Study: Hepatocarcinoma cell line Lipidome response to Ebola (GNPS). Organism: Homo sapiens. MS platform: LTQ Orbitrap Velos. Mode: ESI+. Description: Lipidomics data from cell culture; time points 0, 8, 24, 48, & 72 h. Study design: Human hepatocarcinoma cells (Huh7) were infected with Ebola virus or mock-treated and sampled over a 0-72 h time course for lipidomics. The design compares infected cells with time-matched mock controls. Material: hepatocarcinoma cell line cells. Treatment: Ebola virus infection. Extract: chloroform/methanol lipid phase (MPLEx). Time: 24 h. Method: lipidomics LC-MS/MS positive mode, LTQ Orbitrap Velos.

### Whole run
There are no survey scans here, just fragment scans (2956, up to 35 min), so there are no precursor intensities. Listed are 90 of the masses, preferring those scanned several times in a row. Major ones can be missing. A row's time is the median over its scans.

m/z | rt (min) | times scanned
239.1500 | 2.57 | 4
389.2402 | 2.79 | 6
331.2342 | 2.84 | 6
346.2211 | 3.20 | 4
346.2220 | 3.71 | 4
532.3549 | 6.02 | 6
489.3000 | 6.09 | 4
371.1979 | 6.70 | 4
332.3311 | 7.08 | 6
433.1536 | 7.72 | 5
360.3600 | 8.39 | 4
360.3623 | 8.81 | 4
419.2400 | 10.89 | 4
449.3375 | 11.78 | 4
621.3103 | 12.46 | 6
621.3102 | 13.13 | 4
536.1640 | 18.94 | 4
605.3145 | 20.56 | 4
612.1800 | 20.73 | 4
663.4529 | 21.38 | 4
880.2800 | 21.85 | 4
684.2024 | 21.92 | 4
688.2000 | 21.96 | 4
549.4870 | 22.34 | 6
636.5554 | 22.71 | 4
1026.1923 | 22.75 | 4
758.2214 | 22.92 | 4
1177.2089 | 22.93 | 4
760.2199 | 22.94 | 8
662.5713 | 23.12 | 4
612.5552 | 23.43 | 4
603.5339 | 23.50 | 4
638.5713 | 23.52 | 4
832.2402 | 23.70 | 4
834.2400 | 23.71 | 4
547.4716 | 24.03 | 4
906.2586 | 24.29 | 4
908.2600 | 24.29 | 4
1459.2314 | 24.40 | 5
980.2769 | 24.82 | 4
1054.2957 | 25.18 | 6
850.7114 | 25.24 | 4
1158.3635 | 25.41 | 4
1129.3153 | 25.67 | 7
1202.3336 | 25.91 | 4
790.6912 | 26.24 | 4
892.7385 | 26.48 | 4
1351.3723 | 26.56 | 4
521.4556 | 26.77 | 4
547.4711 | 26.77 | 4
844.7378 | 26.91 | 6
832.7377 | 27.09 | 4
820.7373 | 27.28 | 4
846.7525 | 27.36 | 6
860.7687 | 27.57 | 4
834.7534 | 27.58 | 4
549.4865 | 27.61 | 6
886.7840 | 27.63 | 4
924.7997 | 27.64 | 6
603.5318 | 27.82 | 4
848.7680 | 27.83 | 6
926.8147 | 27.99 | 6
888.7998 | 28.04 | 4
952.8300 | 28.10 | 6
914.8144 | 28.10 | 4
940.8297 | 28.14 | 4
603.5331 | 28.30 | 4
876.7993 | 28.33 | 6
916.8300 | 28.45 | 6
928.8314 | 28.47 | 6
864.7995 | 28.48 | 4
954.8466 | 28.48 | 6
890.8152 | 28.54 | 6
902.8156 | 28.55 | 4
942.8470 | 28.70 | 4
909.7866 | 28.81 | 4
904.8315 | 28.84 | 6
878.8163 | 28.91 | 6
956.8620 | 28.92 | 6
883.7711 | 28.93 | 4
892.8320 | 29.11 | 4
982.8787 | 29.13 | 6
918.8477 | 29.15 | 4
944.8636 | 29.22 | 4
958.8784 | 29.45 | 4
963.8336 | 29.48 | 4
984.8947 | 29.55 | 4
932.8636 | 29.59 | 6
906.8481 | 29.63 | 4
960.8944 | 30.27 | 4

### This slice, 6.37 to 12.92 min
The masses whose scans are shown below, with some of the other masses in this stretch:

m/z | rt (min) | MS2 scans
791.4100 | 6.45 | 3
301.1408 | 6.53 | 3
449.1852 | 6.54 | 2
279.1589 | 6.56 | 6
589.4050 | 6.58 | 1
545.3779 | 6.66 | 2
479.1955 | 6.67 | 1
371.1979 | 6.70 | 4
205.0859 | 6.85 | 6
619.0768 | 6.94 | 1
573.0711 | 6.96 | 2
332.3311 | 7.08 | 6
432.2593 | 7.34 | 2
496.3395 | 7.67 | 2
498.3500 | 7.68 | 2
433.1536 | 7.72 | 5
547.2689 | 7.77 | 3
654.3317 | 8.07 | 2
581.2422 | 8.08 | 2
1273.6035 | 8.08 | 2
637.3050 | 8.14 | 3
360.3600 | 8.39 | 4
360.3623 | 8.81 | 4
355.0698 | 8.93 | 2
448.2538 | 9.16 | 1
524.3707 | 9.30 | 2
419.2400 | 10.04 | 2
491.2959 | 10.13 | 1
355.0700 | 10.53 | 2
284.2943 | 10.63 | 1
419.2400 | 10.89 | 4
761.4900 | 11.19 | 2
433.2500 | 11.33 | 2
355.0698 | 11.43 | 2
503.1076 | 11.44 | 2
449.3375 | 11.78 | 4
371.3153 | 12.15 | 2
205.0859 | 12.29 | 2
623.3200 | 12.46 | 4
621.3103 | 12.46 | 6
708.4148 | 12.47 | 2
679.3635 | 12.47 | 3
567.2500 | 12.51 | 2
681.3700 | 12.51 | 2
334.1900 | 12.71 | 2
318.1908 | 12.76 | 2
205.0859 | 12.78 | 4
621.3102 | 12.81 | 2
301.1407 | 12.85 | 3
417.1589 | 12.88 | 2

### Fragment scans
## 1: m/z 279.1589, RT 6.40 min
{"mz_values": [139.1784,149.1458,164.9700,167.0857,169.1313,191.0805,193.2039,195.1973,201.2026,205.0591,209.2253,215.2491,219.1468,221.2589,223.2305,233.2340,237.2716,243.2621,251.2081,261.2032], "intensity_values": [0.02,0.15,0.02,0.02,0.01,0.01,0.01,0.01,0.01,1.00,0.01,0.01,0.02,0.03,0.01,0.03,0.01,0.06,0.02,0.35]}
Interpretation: Tentative composition C16H23O4+. A better scan would help confirm this. Much of the strong signal is not assigned to this ion.

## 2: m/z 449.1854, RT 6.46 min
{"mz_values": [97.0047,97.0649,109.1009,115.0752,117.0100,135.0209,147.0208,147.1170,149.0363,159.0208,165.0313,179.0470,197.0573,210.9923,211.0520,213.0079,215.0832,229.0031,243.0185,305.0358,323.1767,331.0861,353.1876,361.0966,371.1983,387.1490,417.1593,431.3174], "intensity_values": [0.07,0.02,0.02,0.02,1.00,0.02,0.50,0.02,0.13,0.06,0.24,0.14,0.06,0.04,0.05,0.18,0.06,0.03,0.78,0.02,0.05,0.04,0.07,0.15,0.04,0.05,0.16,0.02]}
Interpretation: Tentative composition C20H35O7P2+. (p = 0.58).
Fragment ions: 97.0047 CH6O3P+; 147.0208 C5H8O3P+; 149.0363 C5H10O3P+; 159.0208 C6H8O3P+; 165.0313 C5H10O4P+; 179.0470 C6H12O4P+; 210.9923 C5H9O5P2+; 211.0520 C10H12O3P+; 213.0079 C5H11O5P2+; 215.0832 C10H16O3P+; 243.0185 C6H13O6P2+; 323.1767 C18H28O3P+ loss of C2H7O4P; 353.1876 C19H30O4P+ loss of CH5O3P; 361.0966 C15H23O6P2+ loss of C5H12O; 387.1490 C18H29O5P2+ loss of C2H6O2; 417.1593 C19H31O6P2+ loss of CH4O

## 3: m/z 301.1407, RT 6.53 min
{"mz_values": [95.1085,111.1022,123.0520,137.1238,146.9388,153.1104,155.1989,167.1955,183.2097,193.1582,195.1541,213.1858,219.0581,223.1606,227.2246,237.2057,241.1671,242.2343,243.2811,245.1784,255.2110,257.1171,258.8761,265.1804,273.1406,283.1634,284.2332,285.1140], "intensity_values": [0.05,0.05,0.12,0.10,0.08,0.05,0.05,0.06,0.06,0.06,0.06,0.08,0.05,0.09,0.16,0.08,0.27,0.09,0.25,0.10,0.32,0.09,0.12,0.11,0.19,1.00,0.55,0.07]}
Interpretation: Tentative composition C16H22NaO4+. Much of the strong signal is not assigned to this ion.

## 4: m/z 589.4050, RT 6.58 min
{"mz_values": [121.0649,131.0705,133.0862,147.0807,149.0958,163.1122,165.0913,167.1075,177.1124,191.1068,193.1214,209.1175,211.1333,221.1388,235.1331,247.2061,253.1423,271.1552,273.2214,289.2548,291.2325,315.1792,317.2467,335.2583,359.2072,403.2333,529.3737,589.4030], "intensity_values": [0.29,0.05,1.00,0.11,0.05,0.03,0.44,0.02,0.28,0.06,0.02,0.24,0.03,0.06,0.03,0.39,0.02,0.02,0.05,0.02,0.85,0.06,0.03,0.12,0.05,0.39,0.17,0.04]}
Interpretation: Likely formula C30H53NO9 ([M+NH4]+, ion C30H57N2O9+). (p = 0.80).
Ranked candidates for C30H53NO9 [M+NH4]+: CCCCCCCCCc1ccc(OCCOCCOCCOCCOCCOCCOCCOC(N)=O)cc1 (in silico), p=0.11; something else, p=0.89
Fragment ions: 121.0649 C8H9O+; 131.0705 C6H11O3+; 133.0862 C6H13O3+; 147.0807 C10H11O+; 149.0958 C10H13O+; 165.0913 C10H13O2+; 177.1124 C8H17O4+; 191.1068 C12H15O2+; 209.1175 C12H17O3+; 221.1388 C10H21O5+; 247.2061 C17H27O+; 273.2214 C19H29O+; 291.2325 C19H31O2+; 315.1792 C16H27O6+; 335.2583 C21H35O3+; 359.2072 C18H31O7+; 403.2333 C20H35O8+ loss of C10H22N2O; 529.3737 C29H53O8+ loss of CH4N2O; 589.4030 C30H57N2O9+ precursor

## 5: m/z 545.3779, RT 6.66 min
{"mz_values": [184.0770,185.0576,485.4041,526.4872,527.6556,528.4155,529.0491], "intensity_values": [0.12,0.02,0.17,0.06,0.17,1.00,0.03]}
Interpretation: Tentative composition C28H53N2O8+. A better scan would help confirm this. Much of the strong signal is not assigned to this ion.

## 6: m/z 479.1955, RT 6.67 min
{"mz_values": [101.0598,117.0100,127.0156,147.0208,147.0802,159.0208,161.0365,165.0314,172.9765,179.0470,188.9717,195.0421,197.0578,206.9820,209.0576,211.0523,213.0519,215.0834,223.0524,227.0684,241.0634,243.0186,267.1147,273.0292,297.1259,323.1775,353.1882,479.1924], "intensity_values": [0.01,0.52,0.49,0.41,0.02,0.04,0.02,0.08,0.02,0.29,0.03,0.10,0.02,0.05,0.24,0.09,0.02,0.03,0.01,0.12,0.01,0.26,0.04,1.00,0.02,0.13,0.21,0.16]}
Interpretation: Likely formula C21H36O8P2 ([M+H]+, ion C21H37O8P2+). (p = 0.81).
Ranked candidates for C21H36O8P2 [M+H]+: COP(=O)(OC)OCC1(CO)COP(Oc2ccc(C(C)(C)C)cc2C(C)(C)C)OC1 (in silico), p=0.13; something else, p=0.87
Fragment ions: 127.0156 C2H8O4P+; 147.0208 C5H8O3P+; 165.0314 C5H10O4P+; 179.0470 C6H12O4P+; 195.0421 C6H12O5P+; 206.9820 C2H9O7P2+; 209.0576 C7H14O5P+; 211.0523 C10H12O3P+; 243.0186 C6H13O6P2+; 273.0292 C7H15O7P2+; 323.1775 C18H28O3P+ loss of C3H9O5P; 353.1882 C19H30O4P+ loss of C2H7O4P; 479.1924 C21H37O8P2+ precursor

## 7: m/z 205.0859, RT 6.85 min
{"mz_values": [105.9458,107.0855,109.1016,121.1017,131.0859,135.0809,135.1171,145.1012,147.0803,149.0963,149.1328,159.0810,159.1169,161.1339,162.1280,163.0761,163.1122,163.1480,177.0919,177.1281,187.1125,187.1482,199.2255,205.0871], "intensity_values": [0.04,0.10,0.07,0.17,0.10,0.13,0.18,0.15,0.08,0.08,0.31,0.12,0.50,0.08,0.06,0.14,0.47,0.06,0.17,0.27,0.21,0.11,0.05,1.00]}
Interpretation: Tentative composition C12H13O3+. A better scan would help confirm this.

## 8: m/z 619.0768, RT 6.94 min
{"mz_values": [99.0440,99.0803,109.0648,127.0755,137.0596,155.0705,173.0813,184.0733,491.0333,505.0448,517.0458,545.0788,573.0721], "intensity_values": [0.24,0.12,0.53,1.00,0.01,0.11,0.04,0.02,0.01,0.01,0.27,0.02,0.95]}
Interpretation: Best formula C23H22O20 as [M+H]+; not identified further.
Fragment ions: 99.0440 C5H7O2+; 99.0803 C6H11O+; 109.0648 C7H9O+; 127.0755 C7H11O2+; 155.0705 C8H11O3+; 517.0458 C19H17O17+ loss of C4H6O3; 573.0721 C22H21O18+ loss of CH2O2

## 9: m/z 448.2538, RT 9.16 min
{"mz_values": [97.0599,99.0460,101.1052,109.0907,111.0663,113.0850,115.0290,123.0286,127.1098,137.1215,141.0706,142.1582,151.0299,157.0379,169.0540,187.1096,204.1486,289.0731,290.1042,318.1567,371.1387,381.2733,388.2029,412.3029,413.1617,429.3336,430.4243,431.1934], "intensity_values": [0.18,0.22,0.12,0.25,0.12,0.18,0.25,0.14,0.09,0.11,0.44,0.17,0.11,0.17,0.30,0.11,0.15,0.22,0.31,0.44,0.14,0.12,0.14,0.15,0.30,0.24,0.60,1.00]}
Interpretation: Small ions: 141.0706 C11H9+, 111.0663 C4H7N4+.

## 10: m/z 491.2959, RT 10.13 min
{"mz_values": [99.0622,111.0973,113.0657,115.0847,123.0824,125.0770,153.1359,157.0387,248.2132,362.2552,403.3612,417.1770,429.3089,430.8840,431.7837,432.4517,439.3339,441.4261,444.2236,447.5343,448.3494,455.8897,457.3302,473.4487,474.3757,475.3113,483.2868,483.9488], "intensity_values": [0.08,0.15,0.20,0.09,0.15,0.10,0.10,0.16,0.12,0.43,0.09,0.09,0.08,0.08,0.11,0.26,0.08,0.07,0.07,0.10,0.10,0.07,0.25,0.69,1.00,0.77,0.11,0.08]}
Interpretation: Neutral losses: C5H7NO3 to 362.2552.

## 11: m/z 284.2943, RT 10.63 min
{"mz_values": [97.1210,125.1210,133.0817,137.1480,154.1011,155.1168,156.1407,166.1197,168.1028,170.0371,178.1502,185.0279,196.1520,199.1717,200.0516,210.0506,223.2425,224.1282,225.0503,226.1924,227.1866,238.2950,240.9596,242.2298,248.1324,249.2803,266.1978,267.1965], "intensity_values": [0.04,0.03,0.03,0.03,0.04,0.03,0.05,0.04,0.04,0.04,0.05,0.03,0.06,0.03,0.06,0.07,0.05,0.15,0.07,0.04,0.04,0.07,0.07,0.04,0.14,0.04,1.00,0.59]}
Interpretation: Tentative composition C18H38NO+. Much of the strong signal is not assigned to this ion.

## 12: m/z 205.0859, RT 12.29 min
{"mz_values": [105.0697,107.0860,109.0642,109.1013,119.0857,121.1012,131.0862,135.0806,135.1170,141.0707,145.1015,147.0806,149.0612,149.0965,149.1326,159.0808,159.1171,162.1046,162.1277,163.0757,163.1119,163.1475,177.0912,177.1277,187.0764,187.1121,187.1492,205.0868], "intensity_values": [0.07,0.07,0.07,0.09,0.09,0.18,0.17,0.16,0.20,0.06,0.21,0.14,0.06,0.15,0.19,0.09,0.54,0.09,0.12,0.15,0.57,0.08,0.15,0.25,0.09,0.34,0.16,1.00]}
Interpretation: Tentative composition C12H13O3+. A better scan would help confirm this.

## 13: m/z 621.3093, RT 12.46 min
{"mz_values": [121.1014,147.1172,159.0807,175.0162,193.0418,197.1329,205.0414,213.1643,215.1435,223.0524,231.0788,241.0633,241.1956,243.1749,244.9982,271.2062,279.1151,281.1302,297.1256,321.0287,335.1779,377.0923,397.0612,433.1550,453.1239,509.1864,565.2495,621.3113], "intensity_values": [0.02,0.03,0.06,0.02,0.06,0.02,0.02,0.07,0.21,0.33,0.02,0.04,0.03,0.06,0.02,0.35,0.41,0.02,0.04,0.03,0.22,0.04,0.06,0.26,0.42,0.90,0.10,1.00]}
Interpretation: Likely formula C33H50O7P2 ([M+H]+, ion C33H51O7P2+). (p = 0.96).
Fragment ions: 159.0807 C11H11O+; 213.1643 C16H21+; 215.1435 C15H19O+; 223.0524 C11H12O3P+; 241.0633 C11H14O4P+; 243.1749 C17H23O+; 271.2062 C19H27O+; 279.1151 C15H20O3P+; 297.1256 C15H22O4P+; 335.1779 C19H28O3P+; 377.0923 C15H23O7P2+; 397.0612 C17H19O7P2+; 433.1550 C19H31O7P2+ loss of C14H20; 453.1239 C21H27O7P2+ loss of C12H24; 509.1864 C25H35O7P2+ loss of C8H16; 565.2495 C29H43O7P2+ loss of C4H8; 621.3113 C33H51O7P2+ precursor

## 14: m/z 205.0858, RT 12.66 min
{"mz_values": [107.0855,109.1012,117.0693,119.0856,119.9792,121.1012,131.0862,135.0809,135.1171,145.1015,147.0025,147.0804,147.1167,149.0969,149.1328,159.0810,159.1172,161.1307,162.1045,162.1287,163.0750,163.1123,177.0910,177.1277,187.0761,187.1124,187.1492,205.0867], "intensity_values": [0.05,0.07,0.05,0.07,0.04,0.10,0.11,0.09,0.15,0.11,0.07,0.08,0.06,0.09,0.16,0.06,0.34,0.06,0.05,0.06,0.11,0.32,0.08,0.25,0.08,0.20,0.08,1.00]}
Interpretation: Tentative composition C12H13O3+. A better scan would help confirm this.

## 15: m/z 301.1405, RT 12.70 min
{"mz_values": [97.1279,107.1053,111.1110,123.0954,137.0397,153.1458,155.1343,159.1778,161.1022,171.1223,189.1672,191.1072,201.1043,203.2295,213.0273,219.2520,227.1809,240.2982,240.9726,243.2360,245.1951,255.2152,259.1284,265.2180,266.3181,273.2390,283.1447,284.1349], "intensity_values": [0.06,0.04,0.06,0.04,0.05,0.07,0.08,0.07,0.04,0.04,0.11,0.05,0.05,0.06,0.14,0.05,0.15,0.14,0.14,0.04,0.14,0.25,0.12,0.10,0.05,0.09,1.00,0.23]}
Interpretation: Tentative composition C16H22NaO4+. Much of the strong signal is not assigned to this ion.

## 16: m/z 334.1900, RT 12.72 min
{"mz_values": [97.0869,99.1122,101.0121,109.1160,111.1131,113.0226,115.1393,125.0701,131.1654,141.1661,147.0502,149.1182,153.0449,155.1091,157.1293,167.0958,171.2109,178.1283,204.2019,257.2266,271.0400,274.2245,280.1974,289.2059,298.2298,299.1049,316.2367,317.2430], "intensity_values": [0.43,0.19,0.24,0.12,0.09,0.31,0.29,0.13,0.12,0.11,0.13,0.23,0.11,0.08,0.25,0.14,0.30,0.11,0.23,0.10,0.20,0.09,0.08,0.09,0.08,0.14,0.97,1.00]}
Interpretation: Small ions: 171.2109 C12H27+.

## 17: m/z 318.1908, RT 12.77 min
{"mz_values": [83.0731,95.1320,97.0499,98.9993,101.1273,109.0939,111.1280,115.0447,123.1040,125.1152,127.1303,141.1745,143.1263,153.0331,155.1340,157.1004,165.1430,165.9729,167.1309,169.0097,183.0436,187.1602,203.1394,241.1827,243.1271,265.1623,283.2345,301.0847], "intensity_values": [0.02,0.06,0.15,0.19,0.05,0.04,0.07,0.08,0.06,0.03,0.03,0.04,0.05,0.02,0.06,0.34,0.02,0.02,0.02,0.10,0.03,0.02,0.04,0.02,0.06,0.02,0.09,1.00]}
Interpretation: The ion is C15H28NO6+. A better scan would help confirm this. Much of the strong signal is not assigned to this ion.

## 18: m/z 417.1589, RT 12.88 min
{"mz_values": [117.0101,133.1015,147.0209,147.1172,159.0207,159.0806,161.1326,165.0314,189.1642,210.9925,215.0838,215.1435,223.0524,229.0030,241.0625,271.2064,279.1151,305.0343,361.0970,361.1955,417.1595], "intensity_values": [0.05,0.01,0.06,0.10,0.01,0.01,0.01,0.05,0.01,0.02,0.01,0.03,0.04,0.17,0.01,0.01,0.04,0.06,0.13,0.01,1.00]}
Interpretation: [M+H]+ of C19H30O6P2; best candidate, uncertain: CC(C)(C)c1ccc(OP2OCC3(COP(O)OC3)CO2)c(C(C)(C)C)c1. (p = 0.58).
Ranked candidates for C19H30O6P2 [M+H]+: CC(C)(C)c1ccc(OP2OCC3(COP(O)OC3)CO2)c(C(C)(C)C)c1, p=0.58; something else, p=0.42
Fragment ions: 133.1015 C10H13+; 147.0209 C5H8O3P+; 147.1172 C11H15+; 159.0207 C6H8O3P+; 159.0806 C11H11O+; 161.1326 C12H17+; 189.1642 C14H21+; 210.9925 C5H9O5P2+; 215.0838 C10H16O3P+; 215.1435 C15H19O+; 223.0524 C11H12O3P+ loss of C8H19O3P; 229.0030 C5H11O6P2+ loss of C14H20; 279.1151 C15H20O3P+ loss of C4H11O3P; 305.0343 C11H15O6P2+ loss of C8H16; 361.0970 C15H23O6P2+ loss of C4H8; 417.1595 C19H31O6P2+ precursor

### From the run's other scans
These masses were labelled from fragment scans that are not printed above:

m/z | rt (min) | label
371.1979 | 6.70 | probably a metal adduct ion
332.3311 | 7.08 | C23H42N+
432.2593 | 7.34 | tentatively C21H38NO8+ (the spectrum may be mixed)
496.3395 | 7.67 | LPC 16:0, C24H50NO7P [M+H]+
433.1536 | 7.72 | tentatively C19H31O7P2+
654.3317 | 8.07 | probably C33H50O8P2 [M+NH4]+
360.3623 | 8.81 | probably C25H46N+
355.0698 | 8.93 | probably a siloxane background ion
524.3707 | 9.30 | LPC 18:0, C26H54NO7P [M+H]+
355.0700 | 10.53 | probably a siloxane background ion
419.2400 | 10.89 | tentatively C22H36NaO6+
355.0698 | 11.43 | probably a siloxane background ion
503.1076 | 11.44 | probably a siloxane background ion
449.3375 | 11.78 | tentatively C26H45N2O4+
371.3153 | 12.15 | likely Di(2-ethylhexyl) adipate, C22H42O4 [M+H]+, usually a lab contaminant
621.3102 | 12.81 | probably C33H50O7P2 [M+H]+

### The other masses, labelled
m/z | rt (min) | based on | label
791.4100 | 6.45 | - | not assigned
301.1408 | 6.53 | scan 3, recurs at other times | tentatively C16H22NaO4+ (the spectrum may be mixed) (perhaps background, or a peak's tail)
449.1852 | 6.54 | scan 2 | tentatively C20H35O7P2+
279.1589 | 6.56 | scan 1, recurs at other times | tentatively C16H23O4+ (the spectrum may be mixed) (perhaps background, or a peak's tail)
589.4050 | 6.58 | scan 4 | probably C30H53NO9 [M+NH4]+
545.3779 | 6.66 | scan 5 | tentatively C28H53N2O8+ (the spectrum may be mixed)
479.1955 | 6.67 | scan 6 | probably C21H36O8P2 [M+H]+
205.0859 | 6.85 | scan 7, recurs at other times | tentatively C12H13O3+ (perhaps background, or a peak's tail)
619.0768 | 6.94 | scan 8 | probably C23H22O20 [M+H]+
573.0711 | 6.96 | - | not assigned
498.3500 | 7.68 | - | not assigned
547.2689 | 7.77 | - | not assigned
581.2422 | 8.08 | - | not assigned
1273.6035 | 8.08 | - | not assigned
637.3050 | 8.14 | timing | probably [M+H]+ of the molecule that gives 654.3317 (C33H50O8P2)
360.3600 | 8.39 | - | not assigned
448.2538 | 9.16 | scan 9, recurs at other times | not assigned (perhaps background, or a peak's tail)
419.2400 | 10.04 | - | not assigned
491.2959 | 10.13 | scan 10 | not assigned
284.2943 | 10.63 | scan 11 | tentatively C18H38NO+ (the spectrum may be mixed)
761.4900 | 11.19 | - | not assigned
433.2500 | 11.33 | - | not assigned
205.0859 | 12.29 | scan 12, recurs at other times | tentatively C12H13O3+ (perhaps background, or a peak's tail)
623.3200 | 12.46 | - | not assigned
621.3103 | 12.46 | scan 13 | probably C33H50O7P2 [M+H]+
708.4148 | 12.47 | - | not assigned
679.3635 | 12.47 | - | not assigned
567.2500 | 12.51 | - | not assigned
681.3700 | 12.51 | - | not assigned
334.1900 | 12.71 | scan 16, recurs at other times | not assigned (perhaps background, or a peak's tail)
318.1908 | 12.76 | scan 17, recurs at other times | probably C15H28NO6+ (the spectrum may be mixed) (perhaps background, or a peak's tail)
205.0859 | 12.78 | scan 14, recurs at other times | tentatively C12H13O3+ (perhaps background, or a peak's tail)
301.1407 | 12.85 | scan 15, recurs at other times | tentatively C16H22NaO4+ (the spectrum may be mixed) (perhaps background, or a peak's tail)
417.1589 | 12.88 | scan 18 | tentatively CC(C)(C)c1ccc(OP2OCC3(COP(O)OC3)CO2)c(C(C)(C)C)c1, C19H30O6P2 [M+H]+, usually a lab contaminant

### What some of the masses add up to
- At 8.07 min, 2 masses probably come from one molecule, C33H50O8P2: 654.3317 [M+NH4]+ and 637.3050 [M+H]+.